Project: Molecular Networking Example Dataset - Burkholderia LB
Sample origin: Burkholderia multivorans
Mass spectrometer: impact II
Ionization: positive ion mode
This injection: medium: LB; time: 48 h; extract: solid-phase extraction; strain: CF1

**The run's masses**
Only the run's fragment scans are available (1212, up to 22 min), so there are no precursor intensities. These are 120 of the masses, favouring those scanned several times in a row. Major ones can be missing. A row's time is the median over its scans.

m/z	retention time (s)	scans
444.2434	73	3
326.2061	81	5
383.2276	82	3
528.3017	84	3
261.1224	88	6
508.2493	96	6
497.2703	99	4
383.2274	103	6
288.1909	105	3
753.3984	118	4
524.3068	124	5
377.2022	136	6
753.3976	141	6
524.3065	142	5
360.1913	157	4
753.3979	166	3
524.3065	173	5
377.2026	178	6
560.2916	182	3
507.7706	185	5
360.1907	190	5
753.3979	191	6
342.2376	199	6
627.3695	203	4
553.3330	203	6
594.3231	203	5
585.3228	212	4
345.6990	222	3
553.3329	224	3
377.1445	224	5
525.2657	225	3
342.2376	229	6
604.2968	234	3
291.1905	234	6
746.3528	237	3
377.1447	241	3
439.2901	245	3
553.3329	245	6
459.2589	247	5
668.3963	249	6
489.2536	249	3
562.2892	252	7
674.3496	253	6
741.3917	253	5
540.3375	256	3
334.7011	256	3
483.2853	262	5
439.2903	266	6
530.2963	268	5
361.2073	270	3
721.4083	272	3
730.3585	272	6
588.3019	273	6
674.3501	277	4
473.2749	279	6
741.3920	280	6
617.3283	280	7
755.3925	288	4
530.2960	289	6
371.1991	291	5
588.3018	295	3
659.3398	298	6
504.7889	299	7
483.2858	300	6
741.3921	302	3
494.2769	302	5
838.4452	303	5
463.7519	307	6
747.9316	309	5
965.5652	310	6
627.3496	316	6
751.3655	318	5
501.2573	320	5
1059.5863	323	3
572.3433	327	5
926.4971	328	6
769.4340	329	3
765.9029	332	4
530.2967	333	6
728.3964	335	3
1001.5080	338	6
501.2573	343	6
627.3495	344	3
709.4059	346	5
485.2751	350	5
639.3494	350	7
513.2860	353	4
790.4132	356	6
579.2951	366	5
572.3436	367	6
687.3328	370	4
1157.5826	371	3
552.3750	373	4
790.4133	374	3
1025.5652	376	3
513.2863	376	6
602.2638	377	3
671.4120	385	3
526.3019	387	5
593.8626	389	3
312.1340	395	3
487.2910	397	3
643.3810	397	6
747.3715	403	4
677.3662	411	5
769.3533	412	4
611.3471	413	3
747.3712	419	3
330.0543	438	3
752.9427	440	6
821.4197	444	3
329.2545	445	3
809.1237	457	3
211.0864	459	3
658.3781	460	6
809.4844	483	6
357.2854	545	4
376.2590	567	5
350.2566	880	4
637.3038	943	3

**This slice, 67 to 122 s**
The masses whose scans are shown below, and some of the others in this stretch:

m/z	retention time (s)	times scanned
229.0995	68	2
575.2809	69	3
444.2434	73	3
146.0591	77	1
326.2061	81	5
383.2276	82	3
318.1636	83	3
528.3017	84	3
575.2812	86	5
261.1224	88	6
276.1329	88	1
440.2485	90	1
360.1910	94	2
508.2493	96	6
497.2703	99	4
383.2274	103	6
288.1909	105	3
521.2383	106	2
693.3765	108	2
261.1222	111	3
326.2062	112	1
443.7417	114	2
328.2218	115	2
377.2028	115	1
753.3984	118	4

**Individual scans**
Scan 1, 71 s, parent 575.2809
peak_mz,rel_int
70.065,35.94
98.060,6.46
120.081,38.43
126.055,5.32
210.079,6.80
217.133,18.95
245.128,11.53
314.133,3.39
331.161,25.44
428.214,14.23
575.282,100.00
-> [M+H]+ of C27H38N6O8; probably NC(=O)CCC(NC(=O)C1CCCN1C(=O)C1CCCN1C(=O)C(N)Cc1ccccc1)C(=O)NC(CO)C(=O)O or a near isomer. Likely class: Polypeptides.
Peaks:
575.282 C27H39N6O8+ (precursor)
331.161 C13H23N4O6+
245.128 C14H17N2O2+
217.133 C13H17N2O+
126.055 C6H8NO2+
120.081 C8H10N+
98.060 C5H8NO+
70.065 C4H8N+

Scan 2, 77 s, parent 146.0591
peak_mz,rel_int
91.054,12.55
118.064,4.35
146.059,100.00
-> Ion formula C9H8NO+; adduct and structure open.
Peaks:
146.059 C9H8NO+ (precursor)
118.064 C8H8N+ (loss of CO)
91.054 C7H7+ (loss of C2HNO)

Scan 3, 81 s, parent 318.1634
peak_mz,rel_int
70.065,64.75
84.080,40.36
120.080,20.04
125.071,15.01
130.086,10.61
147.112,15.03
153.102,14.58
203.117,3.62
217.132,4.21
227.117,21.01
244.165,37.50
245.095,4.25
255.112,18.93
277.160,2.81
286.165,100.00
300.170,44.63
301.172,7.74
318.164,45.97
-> Mass differences fit C2H2O3 to 244.165. By mass alone: 84.080 C5H10N+, 70.065 C4H8N+.

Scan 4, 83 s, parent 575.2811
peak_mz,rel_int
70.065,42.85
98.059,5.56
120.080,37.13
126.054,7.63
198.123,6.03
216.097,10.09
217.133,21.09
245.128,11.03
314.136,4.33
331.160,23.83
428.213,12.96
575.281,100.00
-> [M+H]+ of C27H38N6O8; probably NC(=O)CCC(NC(=O)C1CCCN1C(=O)C1CCCN1C(=O)C(N)Cc1ccccc1)C(=O)NC(CO)C(=O)O or a near isomer. Likely class: Polypeptides.
Peaks:
575.281 C27H39N6O8+ (precursor)
331.160 C13H23N4O6+
245.128 C14H17N2O2+
217.133 C13H17N2O+
216.097 C8H14N3O4+
198.123 C9H16N3O2+
126.054 C6H8NO2+
120.080 C8H10N+
98.059 C5H8NO+
70.065 C4H8N+

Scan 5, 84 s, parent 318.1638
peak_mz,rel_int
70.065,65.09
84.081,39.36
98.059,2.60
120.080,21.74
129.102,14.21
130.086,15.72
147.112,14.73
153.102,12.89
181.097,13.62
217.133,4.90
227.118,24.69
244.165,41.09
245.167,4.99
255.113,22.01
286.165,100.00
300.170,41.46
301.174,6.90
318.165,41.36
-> Mass differences fit C2H2O3 to 244.165. By mass alone: 84.081 C5H10N+, 70.065 C4H8N+.

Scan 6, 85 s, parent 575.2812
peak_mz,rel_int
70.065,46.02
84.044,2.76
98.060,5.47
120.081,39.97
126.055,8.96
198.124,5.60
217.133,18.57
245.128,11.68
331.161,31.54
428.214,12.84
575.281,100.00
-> [M+H]+ of C27H38N6O8; probably NC(=O)CCC(NC(=O)C1CCCN1C(=O)C1CCCN1C(=O)C(N)Cc1ccccc1)C(=O)NC(CO)C(=O)O or a near isomer.
Peaks:
575.281 C27H39N6O8+ (precursor)
245.128 C14H17N2O2+
217.133 C13H17N2O+
198.124 C9H16N3O2+
126.055 C6H8NO2+
120.081 C8H10N+
98.060 C5H8NO+
84.044 C4H6NO+
70.065 C4H8N+

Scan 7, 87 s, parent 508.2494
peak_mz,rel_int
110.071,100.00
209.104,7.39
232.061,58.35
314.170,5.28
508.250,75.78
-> Ion C22H34N7O7+, likely [M+H]+ of C22H33N7O7; structure open. Likely class: Polypeptides. This scan alone may not settle the call.
Structure candidates for C22H33N7O7 [M+H]+, most likely first:
CCC(C)C(NC(=O)CNC(=O)C1CCC(=O)N1)C(=O)NC(Cc1cnc[nH]1)C(=O)NC(C)C(=O)O (in silico) 0.17
not listed 0.83
Peaks:
508.250 C22H34N7O7+ (precursor)
110.071 C5H8N3+

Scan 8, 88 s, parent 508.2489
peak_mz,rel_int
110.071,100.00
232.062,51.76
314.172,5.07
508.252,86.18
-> Ion C22H34N7O7+, likely [M+H]+ of C22H33N7O7; structure open. Likely class: Polypeptides. This scan alone may not settle the call.
Structure candidates for C22H33N7O7 [M+H]+, most likely first:
CCC(C)C(NC(=O)CNC(=O)C1CCC(=O)N1)C(=O)NC(Cc1cnc[nH]1)C(=O)NC(C)C(=O)O (in silico) 0.17
not listed 0.83
Peaks:
508.252 C22H34N7O7+ (precursor)
110.071 C5H8N3+

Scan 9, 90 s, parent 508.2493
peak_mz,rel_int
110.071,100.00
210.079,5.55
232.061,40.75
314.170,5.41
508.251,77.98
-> Ion C22H34N7O7+, likely [M+H]+ of C22H33N7O7; structure open. Likely class: Polypeptides. This scan alone may not settle the call.
Structure candidates for C22H33N7O7 [M+H]+, most likely first:
CCC(C)C(NC(=O)CNC(=O)C1CCC(=O)N1)C(=O)NC(Cc1cnc[nH]1)C(=O)NC(C)C(=O)O (in silico) 0.17
not listed 0.83
Peaks:
508.251 C22H34N7O7+ (precursor)
110.071 C5H8N3+

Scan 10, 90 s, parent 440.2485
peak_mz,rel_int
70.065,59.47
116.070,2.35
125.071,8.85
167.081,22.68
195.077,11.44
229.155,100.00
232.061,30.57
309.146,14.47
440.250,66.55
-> Ion formula probably C20H34N5O6+. The call may need more than this one scan.
Structure candidates for C20H33N5O6 [M+H]+, most likely first:
CC(C)C(NC(=O)C1CCCN1)C(=O)N1CCCC1C(=O)NC(CCC(N)=O)C(=O)O (in silico) 0.08
CC(C)C(N)C(=O)N1CCCC1C(=O)N1CCCC1C(=O)NC(CCC(N)=O)C(=O)O (in silico) 0.03
not listed 0.89
Peaks:
440.250 C20H34N5O6+ (precursor)
229.155 C11H21N2O3+
195.077 C9H11N2O3+
167.081 C8H11N2O2+
125.071 C6H9N2O+
70.065 C4H8N+

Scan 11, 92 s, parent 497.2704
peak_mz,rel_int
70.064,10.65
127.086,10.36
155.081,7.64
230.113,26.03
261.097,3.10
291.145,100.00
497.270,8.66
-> Tentatively CCC(C)C(NC(=O)C1CCCN1C(=O)CN)C(=O)N1CCCC1C(=O)NC(CC(N)=O)C(=O)O or a related isomer (C22H36N6O7, [M+H]+). Likely class: Polypeptides.
Structure candidates for C22H36N6O7 [M+H]+, most likely first:
CCC(C)C(NC(=O)C1CCCN1C(=O)CN)C(=O)N1CCCC1C(=O)NC(CC(N)=O)C(=O)O 0.28
CC(C)CC(NC(=O)C1CCCN1C(=O)CN)C(=O)N1CCCC1C(=O)NC(CC(N)=O)C(=O)O (in silico) 0.06
CCC(C)C(NC(=O)CNC(=O)C1CCCN1)C(=O)N1CCCC1C(=O)NC(CC(N)=O)C(=O)O (in silico) 0.04
not listed 0.62
Peaks:
497.270 C22H37N6O7+ (precursor)
230.113 C9H16N3O4+
155.081 C7H11N2O2+
127.086 C6H11N2O+
70.064 C4H8N+

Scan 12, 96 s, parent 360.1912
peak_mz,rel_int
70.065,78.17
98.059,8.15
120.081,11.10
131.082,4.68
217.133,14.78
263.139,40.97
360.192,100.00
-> [M+H]+ of C19H25N3O4; probably Pro-Pro-Phe, O=C(O)C(Cc1ccccc1)NC(=O)C1CCCN1C(=O)C1CCCN1 or a near isomer. Likely class: Polypeptides.
Peaks:
360.192 C19H26N3O4+ (precursor)
263.139 C14H19N2O3+ (loss of C5H7NO)
217.133 C13H17N2O+
131.082 C5H11N2O2+
120.081 C8H10N+
98.059 C5H8NO+
70.065 C4H8N+

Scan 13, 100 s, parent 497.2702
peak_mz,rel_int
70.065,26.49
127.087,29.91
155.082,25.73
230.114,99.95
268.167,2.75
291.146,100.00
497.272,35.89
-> Tentatively CCC(C)C(NC(=O)C1CCCN1C(=O)CN)C(=O)N1CCCC1C(=O)NC(CC(N)=O)C(=O)O or a related isomer (C22H36N6O7, [M+H]+). Likely class: Polypeptides.
Structure candidates for C22H36N6O7 [M+H]+, most likely first:
CCC(C)C(NC(=O)C1CCCN1C(=O)CN)C(=O)N1CCCC1C(=O)NC(CC(N)=O)C(=O)O 0.28
CC(C)CC(NC(=O)C1CCCN1C(=O)CN)C(=O)N1CCCC1C(=O)NC(CC(N)=O)C(=O)O (in silico) 0.06
CCC(C)C(NC(=O)CNC(=O)C1CCCN1)C(=O)N1CCCC1C(=O)NC(CC(N)=O)C(=O)O (in silico) 0.04
not listed 0.62
Peaks:
497.272 C22H37N6O7+ (precursor)
230.114 C9H16N3O4+
155.082 C7H11N2O2+
127.087 C6H11N2O+
70.065 C4H8N+

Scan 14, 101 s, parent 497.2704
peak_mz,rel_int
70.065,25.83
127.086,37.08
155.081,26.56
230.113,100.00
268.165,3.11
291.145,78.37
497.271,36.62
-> Tentatively CCC(C)C(NC(=O)C1CCCN1C(=O)CN)C(=O)N1CCCC1C(=O)NC(CC(N)=O)C(=O)O or a related isomer (C22H36N6O7, [M+H]+).
Structure candidates for C22H36N6O7 [M+H]+, most likely first:
CCC(C)C(NC(=O)C1CCCN1C(=O)CN)C(=O)N1CCCC1C(=O)NC(CC(N)=O)C(=O)O 0.28
CC(C)CC(NC(=O)C1CCCN1C(=O)CN)C(=O)N1CCCC1C(=O)NC(CC(N)=O)C(=O)O (in silico) 0.06
CCC(C)C(NC(=O)CNC(=O)C1CCCN1)C(=O)N1CCCC1C(=O)NC(CC(N)=O)C(=O)O (in silico) 0.04
not listed 0.62
Peaks:
497.271 C22H37N6O7+ (precursor)
230.113 C9H16N3O4+
155.081 C7H11N2O2+
127.086 C6H11N2O+
70.065 C4H8N+

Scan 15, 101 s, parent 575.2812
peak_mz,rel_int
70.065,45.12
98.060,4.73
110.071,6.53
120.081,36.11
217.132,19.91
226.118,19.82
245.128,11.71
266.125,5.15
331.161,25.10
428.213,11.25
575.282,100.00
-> [M+H]+ of C27H38N6O8; probably NC(=O)CCC(NC(=O)C1CCCN1C(=O)C1CCCN1C(=O)C(N)Cc1ccccc1)C(=O)NC(CO)C(=O)O or a near isomer. Likely class: Polypeptides.
Peaks:
575.282 C27H39N6O8+ (precursor)
331.161 C13H23N4O6+
245.128 C14H17N2O2+
226.118 C10H16N3O3+
217.132 C13H17N2O+
120.081 C8H10N+
110.071 C5H8N3+
98.060 C5H8NO+
70.065 C4H8N+

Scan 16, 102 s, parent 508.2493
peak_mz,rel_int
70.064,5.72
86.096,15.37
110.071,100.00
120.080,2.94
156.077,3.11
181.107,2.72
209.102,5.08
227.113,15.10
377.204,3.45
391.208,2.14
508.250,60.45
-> Ion C22H34N7O7+, likely [M+H]+ of C22H33N7O7; structure open. Likely class: Polypeptides. This scan alone may not settle the call.
Structure candidates for C22H33N7O7 [M+H]+, most likely first:
CCC(C)C(NC(=O)CNC(=O)C1CCC(=O)N1)C(=O)NC(Cc1cnc[nH]1)C(=O)NC(C)C(=O)O (in silico) 0.17
not listed 0.83
Peaks:
508.250 C22H34N7O7+ (precursor)
110.071 C5H8N3+
86.096 C5H12N+
70.064 C4H8N+

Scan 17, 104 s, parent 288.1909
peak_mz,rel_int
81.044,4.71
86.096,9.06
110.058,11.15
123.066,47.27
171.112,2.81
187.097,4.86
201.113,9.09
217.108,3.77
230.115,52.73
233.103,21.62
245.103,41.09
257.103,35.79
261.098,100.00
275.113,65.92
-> Ion formula probably C13H26N3O4+. Much of the strong signal is not assigned to this ion.

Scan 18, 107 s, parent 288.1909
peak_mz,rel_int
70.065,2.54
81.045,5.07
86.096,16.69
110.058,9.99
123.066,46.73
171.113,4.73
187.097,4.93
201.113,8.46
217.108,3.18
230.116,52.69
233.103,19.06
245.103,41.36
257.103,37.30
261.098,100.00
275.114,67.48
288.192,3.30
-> Ion formula probably C13H26N3O4+. Much of the strong signal is not assigned to this ion.

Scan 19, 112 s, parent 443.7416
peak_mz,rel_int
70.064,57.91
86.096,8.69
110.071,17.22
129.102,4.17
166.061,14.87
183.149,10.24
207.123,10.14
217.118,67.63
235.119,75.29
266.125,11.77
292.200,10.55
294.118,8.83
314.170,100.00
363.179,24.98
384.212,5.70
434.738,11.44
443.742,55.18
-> By mass alone: 86.096 C5H12N+, 70.064 C4H8N+.

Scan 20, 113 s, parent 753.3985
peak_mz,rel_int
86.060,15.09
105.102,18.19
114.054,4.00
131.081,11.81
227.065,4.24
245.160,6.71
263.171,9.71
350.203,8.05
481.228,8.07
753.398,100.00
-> By mass alone: 105.102 C4H13N2O+, 86.060 C4H8NO+.

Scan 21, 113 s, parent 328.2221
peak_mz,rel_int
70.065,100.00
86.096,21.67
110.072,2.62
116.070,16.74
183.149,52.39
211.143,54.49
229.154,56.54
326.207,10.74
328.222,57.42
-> Ion formula probably C16H30N3O4+.
Structure candidates for C16H29N3O4 [M+H]+, most likely first:
CCC(C)C(NC(=O)C1CCCN1C(=O)C(N)C(C)C)C(=O)O 0.13
Diprotin B, CC(C)CC(NC(=O)C1CCCN1C(=O)C(N)C(C)C)C(=O)O 0.11
Ile-Pro-Val, CCC(C)C(N)C(=O)N1CCCC1C(=O)NC(C(=O)O)C(C)C 0.08
not listed 0.68
Peaks:
328.222 C16H30N3O4+ (precursor)
229.154 C11H21N2O3+ (loss of C5H9NO)
211.143 C11H19N2O2+
183.149 C10H19N2O+
116.070 C5H10NO2+
86.096 C5H12N+
70.065 C4H8N+

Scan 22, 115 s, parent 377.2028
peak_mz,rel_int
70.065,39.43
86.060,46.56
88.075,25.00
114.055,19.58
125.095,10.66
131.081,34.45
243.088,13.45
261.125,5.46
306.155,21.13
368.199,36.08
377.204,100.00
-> By mass alone: 114.055 C5H8NO2+, 88.075 C4H10NO+, 86.060 C4H8NO+, 70.065 C4H8N+.

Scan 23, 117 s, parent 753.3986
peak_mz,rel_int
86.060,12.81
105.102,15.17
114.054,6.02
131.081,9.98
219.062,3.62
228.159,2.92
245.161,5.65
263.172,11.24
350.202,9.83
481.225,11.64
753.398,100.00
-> By mass alone: 105.102 C4H13N2O+, 86.060 C4H8NO+.

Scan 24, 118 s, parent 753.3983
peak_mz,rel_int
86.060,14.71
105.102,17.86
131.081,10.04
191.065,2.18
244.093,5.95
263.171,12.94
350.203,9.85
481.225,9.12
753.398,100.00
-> By mass alone: 105.102 C4H13N2O+, 86.060 C4H8NO+.

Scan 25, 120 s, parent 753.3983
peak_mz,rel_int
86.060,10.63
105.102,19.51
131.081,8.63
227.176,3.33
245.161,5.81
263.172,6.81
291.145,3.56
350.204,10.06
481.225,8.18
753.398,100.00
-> By mass alone: 105.102 C4H13N2O+, 86.060 C4H8NO+.

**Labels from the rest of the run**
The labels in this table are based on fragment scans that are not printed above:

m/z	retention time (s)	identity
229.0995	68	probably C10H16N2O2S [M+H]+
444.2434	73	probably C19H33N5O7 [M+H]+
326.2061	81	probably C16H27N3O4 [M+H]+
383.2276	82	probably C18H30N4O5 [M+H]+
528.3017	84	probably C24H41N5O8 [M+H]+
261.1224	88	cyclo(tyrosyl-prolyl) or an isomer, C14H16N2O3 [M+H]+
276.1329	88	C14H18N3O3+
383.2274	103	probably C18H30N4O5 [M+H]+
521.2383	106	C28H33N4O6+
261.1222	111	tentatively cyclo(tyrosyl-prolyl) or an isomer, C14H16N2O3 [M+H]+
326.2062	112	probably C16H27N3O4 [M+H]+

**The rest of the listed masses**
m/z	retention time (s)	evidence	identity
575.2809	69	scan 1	likely NC(=O)CCC(NC(=O)C1CCCN1C(=O)C1CCCN1C(=O)C(N)Cc1ccccc1)C(=O)NC(CO)C(=O)O or an isomer, C27H38N6O8 [M+H]+
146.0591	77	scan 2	C9H8NO+
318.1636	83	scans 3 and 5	unknown
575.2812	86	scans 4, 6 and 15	likely NC(=O)CCC(NC(=O)C1CCCN1C(=O)C1CCCN1C(=O)C(N)Cc1ccccc1)C(=O)NC(CO)C(=O)O or an isomer, C27H38N6O8 [M+H]+
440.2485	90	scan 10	tentatively C20H34N5O6+
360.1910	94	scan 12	likely Pro-Pro-Phe or an isomer, C19H25N3O4 [M+H]+
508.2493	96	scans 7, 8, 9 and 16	probably C22H33N7O7 [M+H]+
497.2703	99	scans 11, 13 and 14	tentatively CCC(C)C(NC(=O)C1CCCN1C(=O)CN)C(=O)N1CCCC1C(=O)NC(CC(N)=O)C(=O)O or an isomer, C22H36N6O7 [M+H]+
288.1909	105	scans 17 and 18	tentatively C13H26N3O4+ (the spectrum may be mixed)
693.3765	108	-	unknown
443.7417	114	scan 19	unknown
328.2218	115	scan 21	tentatively C16H30N3O4+
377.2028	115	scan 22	unknown
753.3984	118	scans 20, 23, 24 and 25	unknown